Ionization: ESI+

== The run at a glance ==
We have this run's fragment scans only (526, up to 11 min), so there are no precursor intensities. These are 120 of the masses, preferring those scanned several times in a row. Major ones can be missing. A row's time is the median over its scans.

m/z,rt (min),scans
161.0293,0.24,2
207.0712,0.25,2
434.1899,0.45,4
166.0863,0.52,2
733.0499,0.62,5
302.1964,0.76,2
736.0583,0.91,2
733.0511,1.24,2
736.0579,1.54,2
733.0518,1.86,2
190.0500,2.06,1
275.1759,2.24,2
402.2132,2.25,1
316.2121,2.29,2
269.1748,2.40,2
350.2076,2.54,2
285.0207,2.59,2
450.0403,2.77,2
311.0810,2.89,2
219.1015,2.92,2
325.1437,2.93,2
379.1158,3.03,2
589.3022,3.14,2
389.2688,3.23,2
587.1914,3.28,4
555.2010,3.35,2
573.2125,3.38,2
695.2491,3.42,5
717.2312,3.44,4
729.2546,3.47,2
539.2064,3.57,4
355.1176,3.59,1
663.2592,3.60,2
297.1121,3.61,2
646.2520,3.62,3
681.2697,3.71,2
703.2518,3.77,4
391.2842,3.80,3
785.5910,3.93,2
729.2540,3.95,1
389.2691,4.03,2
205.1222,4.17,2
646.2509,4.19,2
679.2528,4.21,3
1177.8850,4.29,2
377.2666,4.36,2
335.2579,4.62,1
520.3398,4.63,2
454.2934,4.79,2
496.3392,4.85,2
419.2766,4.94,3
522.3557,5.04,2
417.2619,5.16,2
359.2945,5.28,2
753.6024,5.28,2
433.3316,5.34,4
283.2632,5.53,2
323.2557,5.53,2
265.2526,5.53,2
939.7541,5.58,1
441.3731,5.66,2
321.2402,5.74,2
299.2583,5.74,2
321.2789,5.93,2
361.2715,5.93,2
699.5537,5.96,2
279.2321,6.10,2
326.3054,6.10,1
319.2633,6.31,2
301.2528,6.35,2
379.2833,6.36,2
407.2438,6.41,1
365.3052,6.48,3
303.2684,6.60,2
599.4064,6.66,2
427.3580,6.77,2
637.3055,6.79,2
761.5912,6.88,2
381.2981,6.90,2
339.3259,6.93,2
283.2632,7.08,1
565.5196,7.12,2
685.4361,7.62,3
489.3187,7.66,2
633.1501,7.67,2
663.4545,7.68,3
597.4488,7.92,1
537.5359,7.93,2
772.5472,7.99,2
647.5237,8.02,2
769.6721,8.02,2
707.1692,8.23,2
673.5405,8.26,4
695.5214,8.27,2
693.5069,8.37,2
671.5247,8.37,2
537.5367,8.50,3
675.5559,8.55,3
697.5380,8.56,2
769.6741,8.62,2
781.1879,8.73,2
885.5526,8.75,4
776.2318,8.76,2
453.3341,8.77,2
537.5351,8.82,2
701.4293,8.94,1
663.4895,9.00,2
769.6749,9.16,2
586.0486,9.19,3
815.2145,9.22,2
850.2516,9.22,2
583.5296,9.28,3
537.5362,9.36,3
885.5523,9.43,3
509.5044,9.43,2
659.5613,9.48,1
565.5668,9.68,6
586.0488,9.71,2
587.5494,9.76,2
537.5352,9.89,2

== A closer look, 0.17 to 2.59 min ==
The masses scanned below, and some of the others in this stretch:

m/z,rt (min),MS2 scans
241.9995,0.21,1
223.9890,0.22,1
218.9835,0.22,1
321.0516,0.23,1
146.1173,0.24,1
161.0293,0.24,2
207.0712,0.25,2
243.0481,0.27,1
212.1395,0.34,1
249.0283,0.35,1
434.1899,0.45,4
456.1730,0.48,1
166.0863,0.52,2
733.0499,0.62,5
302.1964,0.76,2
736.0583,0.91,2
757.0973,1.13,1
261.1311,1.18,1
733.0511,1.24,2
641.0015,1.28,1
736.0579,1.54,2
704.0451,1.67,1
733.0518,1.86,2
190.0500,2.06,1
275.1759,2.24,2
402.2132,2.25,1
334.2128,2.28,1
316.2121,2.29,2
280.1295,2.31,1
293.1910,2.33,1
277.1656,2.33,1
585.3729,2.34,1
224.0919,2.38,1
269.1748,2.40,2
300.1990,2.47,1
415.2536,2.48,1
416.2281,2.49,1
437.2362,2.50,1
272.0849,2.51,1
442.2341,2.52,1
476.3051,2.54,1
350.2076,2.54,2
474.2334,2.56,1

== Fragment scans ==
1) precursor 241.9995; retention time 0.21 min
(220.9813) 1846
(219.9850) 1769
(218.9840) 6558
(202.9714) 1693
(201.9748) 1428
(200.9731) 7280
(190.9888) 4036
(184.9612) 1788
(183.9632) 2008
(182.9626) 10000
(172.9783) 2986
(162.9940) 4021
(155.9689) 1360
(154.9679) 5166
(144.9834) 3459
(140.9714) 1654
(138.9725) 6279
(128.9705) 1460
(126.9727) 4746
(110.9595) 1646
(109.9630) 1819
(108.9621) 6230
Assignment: Reads as inorganic or metal-containing ion. (p = 0.80)

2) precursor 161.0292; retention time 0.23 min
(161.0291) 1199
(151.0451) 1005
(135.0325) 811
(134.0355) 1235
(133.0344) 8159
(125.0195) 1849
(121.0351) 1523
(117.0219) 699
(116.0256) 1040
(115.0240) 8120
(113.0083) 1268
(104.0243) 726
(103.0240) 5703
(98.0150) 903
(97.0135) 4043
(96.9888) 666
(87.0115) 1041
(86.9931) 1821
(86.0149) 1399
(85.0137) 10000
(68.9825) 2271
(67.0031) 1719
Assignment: Neutral losses: CO to 133.0344, CH2O2 to 115.0240, CH2O2 + H2O to 97.0135. No formula scored well. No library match.

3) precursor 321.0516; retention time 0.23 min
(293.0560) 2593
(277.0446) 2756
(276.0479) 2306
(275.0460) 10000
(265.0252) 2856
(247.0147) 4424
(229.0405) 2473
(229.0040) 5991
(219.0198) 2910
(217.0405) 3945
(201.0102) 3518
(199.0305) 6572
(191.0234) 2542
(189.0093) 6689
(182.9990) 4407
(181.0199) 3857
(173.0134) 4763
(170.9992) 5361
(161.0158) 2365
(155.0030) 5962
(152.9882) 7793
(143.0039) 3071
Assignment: Neutral losses: CO to 293.0560, CH2O2 to 275.0460, C5H8O4 to 189.0093. No formula scored well. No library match.

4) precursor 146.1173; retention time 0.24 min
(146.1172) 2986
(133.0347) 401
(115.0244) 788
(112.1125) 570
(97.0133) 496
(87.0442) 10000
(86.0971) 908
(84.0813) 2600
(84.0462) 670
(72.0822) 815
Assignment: Neutral losses: C3H9N to 87.0442. Composition C7H16NO2+; not identified further. This scan alone may not settle the call. (p = 0.96)

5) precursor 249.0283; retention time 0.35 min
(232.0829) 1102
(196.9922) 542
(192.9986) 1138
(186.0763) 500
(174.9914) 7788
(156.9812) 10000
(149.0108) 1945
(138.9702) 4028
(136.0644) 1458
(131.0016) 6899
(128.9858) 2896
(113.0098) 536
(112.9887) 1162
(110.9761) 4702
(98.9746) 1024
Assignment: Probably not a sample metabolite as such: calcium adduct ion, CaC7H13O7+. (p = 0.85)

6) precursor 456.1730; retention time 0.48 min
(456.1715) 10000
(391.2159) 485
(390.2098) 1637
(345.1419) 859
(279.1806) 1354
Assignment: Tentative composition C17H31N5NaO4S2+. Another ion of the same compound would help confirm this. (p = 0.75)

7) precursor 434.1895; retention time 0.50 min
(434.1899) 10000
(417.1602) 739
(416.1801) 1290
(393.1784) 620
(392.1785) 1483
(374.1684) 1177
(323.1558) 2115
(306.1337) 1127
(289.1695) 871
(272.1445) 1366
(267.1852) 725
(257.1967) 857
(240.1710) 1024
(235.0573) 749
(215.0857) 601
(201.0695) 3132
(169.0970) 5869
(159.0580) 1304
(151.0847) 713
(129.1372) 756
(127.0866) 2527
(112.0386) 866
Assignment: Neutral losses: C2H2O to 392.1785, C2H4O2 to 374.1684. C17H32N5O4S2+; most likely C17H31N5O4S2 as [M+H]+. No structure assigned. (p = 0.84) Class: Carboxylic acids and derivatives.

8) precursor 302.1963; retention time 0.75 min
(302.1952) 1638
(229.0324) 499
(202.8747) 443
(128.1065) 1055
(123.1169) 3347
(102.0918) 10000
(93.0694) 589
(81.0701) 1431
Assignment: [M+H]+ of C15H27NO5; best candidate, uncertain: CC1(C)CC(OC(=O)CCC(=O)O)CC(C)(C)N1CCO. (p = 0.64).
Possible structures for C15H27NO5 [M+H]+ (probability): CC1(C)CC(OC(=O)CCC(=O)O)CC(C)(C)N1CCO (0.64) | CC1(C)CC(O)CC(C)(C)N1CCOC(=O)CCC(=O)O (0.05) | CCON1C(C)(C)CC(OC(=O)CCC(=O)O)CC1(C)C (0.04) | CC(O)N1C(C)(C)CC(OC(=O)CCC(=O)O)CC1(C)C (0.03) | other (0.24)

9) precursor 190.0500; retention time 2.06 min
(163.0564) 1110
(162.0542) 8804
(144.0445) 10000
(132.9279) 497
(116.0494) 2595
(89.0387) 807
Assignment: Neutral losses: CO to 162.0542, CH2O2 to 144.0445, C2H2O3 to 116.0494. [M+H]+ of C10H7NO3, probably Kynurenic acid, O=C(O)c1cc(=O)c2ccccc2[nH]1. (p = 0.78). Class: Quinolines and derivatives.
Possible structures for C10H7NO3 [M+H]+ (probability): Kynurenic acid, O=C(O)c1cc(=O)c2ccccc2[nH]1 (0.78) | 8-hydroxy-2-quinolinecarboxylic acid, O=C(O)c1ccc2cccc(O)c2n1 (0.05) | other (0.17)

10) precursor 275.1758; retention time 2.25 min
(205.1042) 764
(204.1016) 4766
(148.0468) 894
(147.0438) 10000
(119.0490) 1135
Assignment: [M+H]+ of C16H22N2O2, probably O=C(C=Cc1ccc(O)cc1)NCCCN1CCCC1. (p = 0.74). Class: Cinnamic acids and derivatives.
Possible structures for C16H22N2O2 [M+H]+ (probability): O=C(C=Cc1ccc(O)cc1)NCCCN1CCCC1 (0.74) | other (0.26)

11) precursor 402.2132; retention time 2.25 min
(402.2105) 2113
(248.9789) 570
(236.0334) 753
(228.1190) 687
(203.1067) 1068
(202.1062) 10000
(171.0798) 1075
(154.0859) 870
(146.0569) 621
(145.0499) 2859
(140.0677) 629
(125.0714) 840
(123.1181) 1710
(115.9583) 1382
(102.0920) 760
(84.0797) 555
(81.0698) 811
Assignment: Small ions: 154.0859 C8H12NO2+, 145.0499 C6H9O4+, 125.0714 C6H9N2O+, 81.0698 C6H9+. No formula scored well. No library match.

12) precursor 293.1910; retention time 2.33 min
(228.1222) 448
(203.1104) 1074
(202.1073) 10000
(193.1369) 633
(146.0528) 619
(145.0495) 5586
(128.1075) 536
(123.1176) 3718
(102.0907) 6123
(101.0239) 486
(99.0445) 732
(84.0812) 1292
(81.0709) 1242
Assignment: Small ions: 128.1075 C7H14NO+, 84.0812 C5H10N+. No formula scored well. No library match.

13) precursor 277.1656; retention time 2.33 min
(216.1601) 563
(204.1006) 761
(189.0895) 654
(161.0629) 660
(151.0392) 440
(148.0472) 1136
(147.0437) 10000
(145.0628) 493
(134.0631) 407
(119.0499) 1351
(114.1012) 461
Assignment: [M+H]+ of C14H20N4O2, probably Coumaroyl agmatine, NC(N)=NCCCCNC(=O)C=Cc1ccc(O)cc1. (p = 0.72). Class: Cinnamic acids and derivatives. This scan alone may not settle the call.
Possible structures for C14H20N4O2 [M+H]+ (probability): Coumaroyl agmatine, NC(N)=NCCCCNC(=O)C=Cc1ccc(O)cc1 (0.72) | other (0.28)

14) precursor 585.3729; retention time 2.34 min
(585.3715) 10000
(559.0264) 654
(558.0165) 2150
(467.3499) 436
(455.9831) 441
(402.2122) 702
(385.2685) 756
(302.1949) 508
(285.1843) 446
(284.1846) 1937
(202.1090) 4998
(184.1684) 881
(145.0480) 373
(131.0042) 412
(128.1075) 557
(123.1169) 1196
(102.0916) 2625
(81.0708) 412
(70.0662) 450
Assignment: Small ions: 128.1075 C7H14NO+, 123.1169 C9H15+, 102.0916 C5H12NO+. No formula scored well. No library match.

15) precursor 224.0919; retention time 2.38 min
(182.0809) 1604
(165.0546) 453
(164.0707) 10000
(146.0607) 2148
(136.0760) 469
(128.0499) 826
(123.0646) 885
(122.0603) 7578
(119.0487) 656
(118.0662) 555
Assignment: Neutral losses: C2H2O to 182.0809, C2H4O2 to 164.0707. Tentative composition C11H14NO4+. This spectrum alone may not be enough to confirm it. (p = 0.67)

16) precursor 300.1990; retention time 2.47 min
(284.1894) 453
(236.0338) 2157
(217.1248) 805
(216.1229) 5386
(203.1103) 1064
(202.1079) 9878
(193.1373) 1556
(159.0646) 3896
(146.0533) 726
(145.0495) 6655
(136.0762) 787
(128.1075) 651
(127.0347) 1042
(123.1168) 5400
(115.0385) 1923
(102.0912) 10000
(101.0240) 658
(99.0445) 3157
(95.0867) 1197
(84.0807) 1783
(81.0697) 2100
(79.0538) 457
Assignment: Probably not a sample metabolite as such: magnesium adduct ion, MgC12H31NO4Na+. (p = 0.56)

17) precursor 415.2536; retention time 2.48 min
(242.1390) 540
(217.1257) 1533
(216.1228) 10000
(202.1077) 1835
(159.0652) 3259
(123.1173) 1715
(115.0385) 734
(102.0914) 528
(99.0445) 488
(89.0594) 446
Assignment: Composition C18H39O10+; not identified further. Some main peaks are unassigned, so the spectrum may be mixed.

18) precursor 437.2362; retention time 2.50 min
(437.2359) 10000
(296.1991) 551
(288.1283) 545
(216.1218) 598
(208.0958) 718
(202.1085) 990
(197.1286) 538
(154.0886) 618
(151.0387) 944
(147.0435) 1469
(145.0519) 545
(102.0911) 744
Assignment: Composition C18H38NaO10+; not identified further. Another ion of the same compound would help confirm this.

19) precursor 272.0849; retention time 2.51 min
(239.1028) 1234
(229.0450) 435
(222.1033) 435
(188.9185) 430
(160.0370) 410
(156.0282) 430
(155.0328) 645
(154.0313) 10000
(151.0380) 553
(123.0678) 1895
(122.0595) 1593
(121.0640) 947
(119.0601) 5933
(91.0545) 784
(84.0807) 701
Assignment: [M+H]+ of C14H13N3OS; best candidate, uncertain: Cc1c(CSc2nc3ccccc3[nH]2)[nH]ccc1=O. (p = 0.69). Class: Benzimidazoles.
Possible structures for C14H13N3OS [M+H]+ (probability): Cc1c(CSc2nc3ccccc3[nH]2)[nH]ccc1=O (0.69) | other (0.31)

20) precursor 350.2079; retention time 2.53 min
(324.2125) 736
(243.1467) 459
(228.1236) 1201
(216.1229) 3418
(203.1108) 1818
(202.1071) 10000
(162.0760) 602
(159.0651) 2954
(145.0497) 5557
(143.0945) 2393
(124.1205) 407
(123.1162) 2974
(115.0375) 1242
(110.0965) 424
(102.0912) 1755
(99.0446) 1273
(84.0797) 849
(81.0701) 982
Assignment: Small ions: 162.0760 C6H12NO4+, 159.0651 C7H11O4+, 145.0497 C6H9O4+, 102.0912 C5H12NO+, 81.0701 C6H9+. Tentative formulas, best first: C18H28N3O4+, score 0.37. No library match.

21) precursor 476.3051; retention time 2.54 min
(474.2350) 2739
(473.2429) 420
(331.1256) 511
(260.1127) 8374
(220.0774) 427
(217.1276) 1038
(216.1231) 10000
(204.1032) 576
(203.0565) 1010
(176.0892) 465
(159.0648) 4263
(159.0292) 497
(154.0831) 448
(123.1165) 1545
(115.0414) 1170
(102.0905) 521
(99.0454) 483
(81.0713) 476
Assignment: Tentative composition C20H46NO11+. This scan alone may not settle the call. (p = 0.70)

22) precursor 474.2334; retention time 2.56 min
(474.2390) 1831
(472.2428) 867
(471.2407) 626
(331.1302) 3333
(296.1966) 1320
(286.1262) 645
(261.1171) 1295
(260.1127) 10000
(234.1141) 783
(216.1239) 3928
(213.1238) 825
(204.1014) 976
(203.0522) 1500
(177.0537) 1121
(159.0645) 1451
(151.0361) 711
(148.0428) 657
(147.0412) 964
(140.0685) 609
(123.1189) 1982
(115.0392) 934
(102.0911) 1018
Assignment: Small ions: 115.0392 C5H7O3+, 102.0911 C5H12NO+. No formula scored well. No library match.

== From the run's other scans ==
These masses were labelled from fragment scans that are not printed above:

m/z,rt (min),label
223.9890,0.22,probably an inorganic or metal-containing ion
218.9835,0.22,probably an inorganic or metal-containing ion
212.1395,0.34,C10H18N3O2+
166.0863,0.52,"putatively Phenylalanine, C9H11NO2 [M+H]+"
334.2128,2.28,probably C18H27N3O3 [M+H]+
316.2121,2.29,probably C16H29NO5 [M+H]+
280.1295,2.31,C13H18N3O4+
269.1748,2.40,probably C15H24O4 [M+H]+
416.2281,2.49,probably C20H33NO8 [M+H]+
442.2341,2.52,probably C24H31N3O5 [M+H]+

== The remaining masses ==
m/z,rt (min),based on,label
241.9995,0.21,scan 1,probably an inorganic or metal-containing ion
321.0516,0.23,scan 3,unknown
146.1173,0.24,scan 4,probably C7H16NO2+
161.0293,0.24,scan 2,unknown
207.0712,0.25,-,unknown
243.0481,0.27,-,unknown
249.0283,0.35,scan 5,probably a calcium adduct ion
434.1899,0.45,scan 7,probably C17H31N5O4S2 [M+H]+
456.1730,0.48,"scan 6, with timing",probably [M+Na]+ of the molecule that gives 434.1899 (C17H31N5O4S2)
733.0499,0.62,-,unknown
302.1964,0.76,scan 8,"tentatively CC1(C)CC(OC(=O)CCC(=O)O)CC(C)(C)N1CCO, C15H27NO5 [M+H]+, usually a lab contaminant"
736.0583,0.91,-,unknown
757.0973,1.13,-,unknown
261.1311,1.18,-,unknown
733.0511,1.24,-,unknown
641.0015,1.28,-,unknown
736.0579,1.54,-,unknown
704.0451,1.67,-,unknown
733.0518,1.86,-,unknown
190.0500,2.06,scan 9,"likely Kynurenic acid, C10H7NO3 [M+H]+"
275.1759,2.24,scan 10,"likely O=C(C=Cc1ccc(O)cc1)NCCCN1CCCC1, C16H22N2O2 [M+H]+"
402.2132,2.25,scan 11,unknown
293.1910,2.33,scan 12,unknown
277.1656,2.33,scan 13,"likely Coumaroyl agmatine, C14H20N4O2 [M+H]+"
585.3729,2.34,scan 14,unknown
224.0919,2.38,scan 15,tentatively C11H14NO4+
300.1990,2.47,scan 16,probably a magnesium adduct ion
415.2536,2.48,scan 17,probably C18H39O10+ (the spectrum may be mixed)
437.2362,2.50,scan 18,probably C18H38NaO10+
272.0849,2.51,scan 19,"tentatively Cc1c(CSc2nc3ccccc3[nH]2)[nH]ccc1=O, C14H13N3OS [M+H]+"
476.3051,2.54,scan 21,tentatively C20H46NO11+
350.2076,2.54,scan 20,unknown
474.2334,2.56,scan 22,unknown

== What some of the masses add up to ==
- At 0.45 min, 2 masses probably come from one molecule, C17H31N5O4S2: 434.1899 [M+H]+ and 456.1730 [M+Na]+.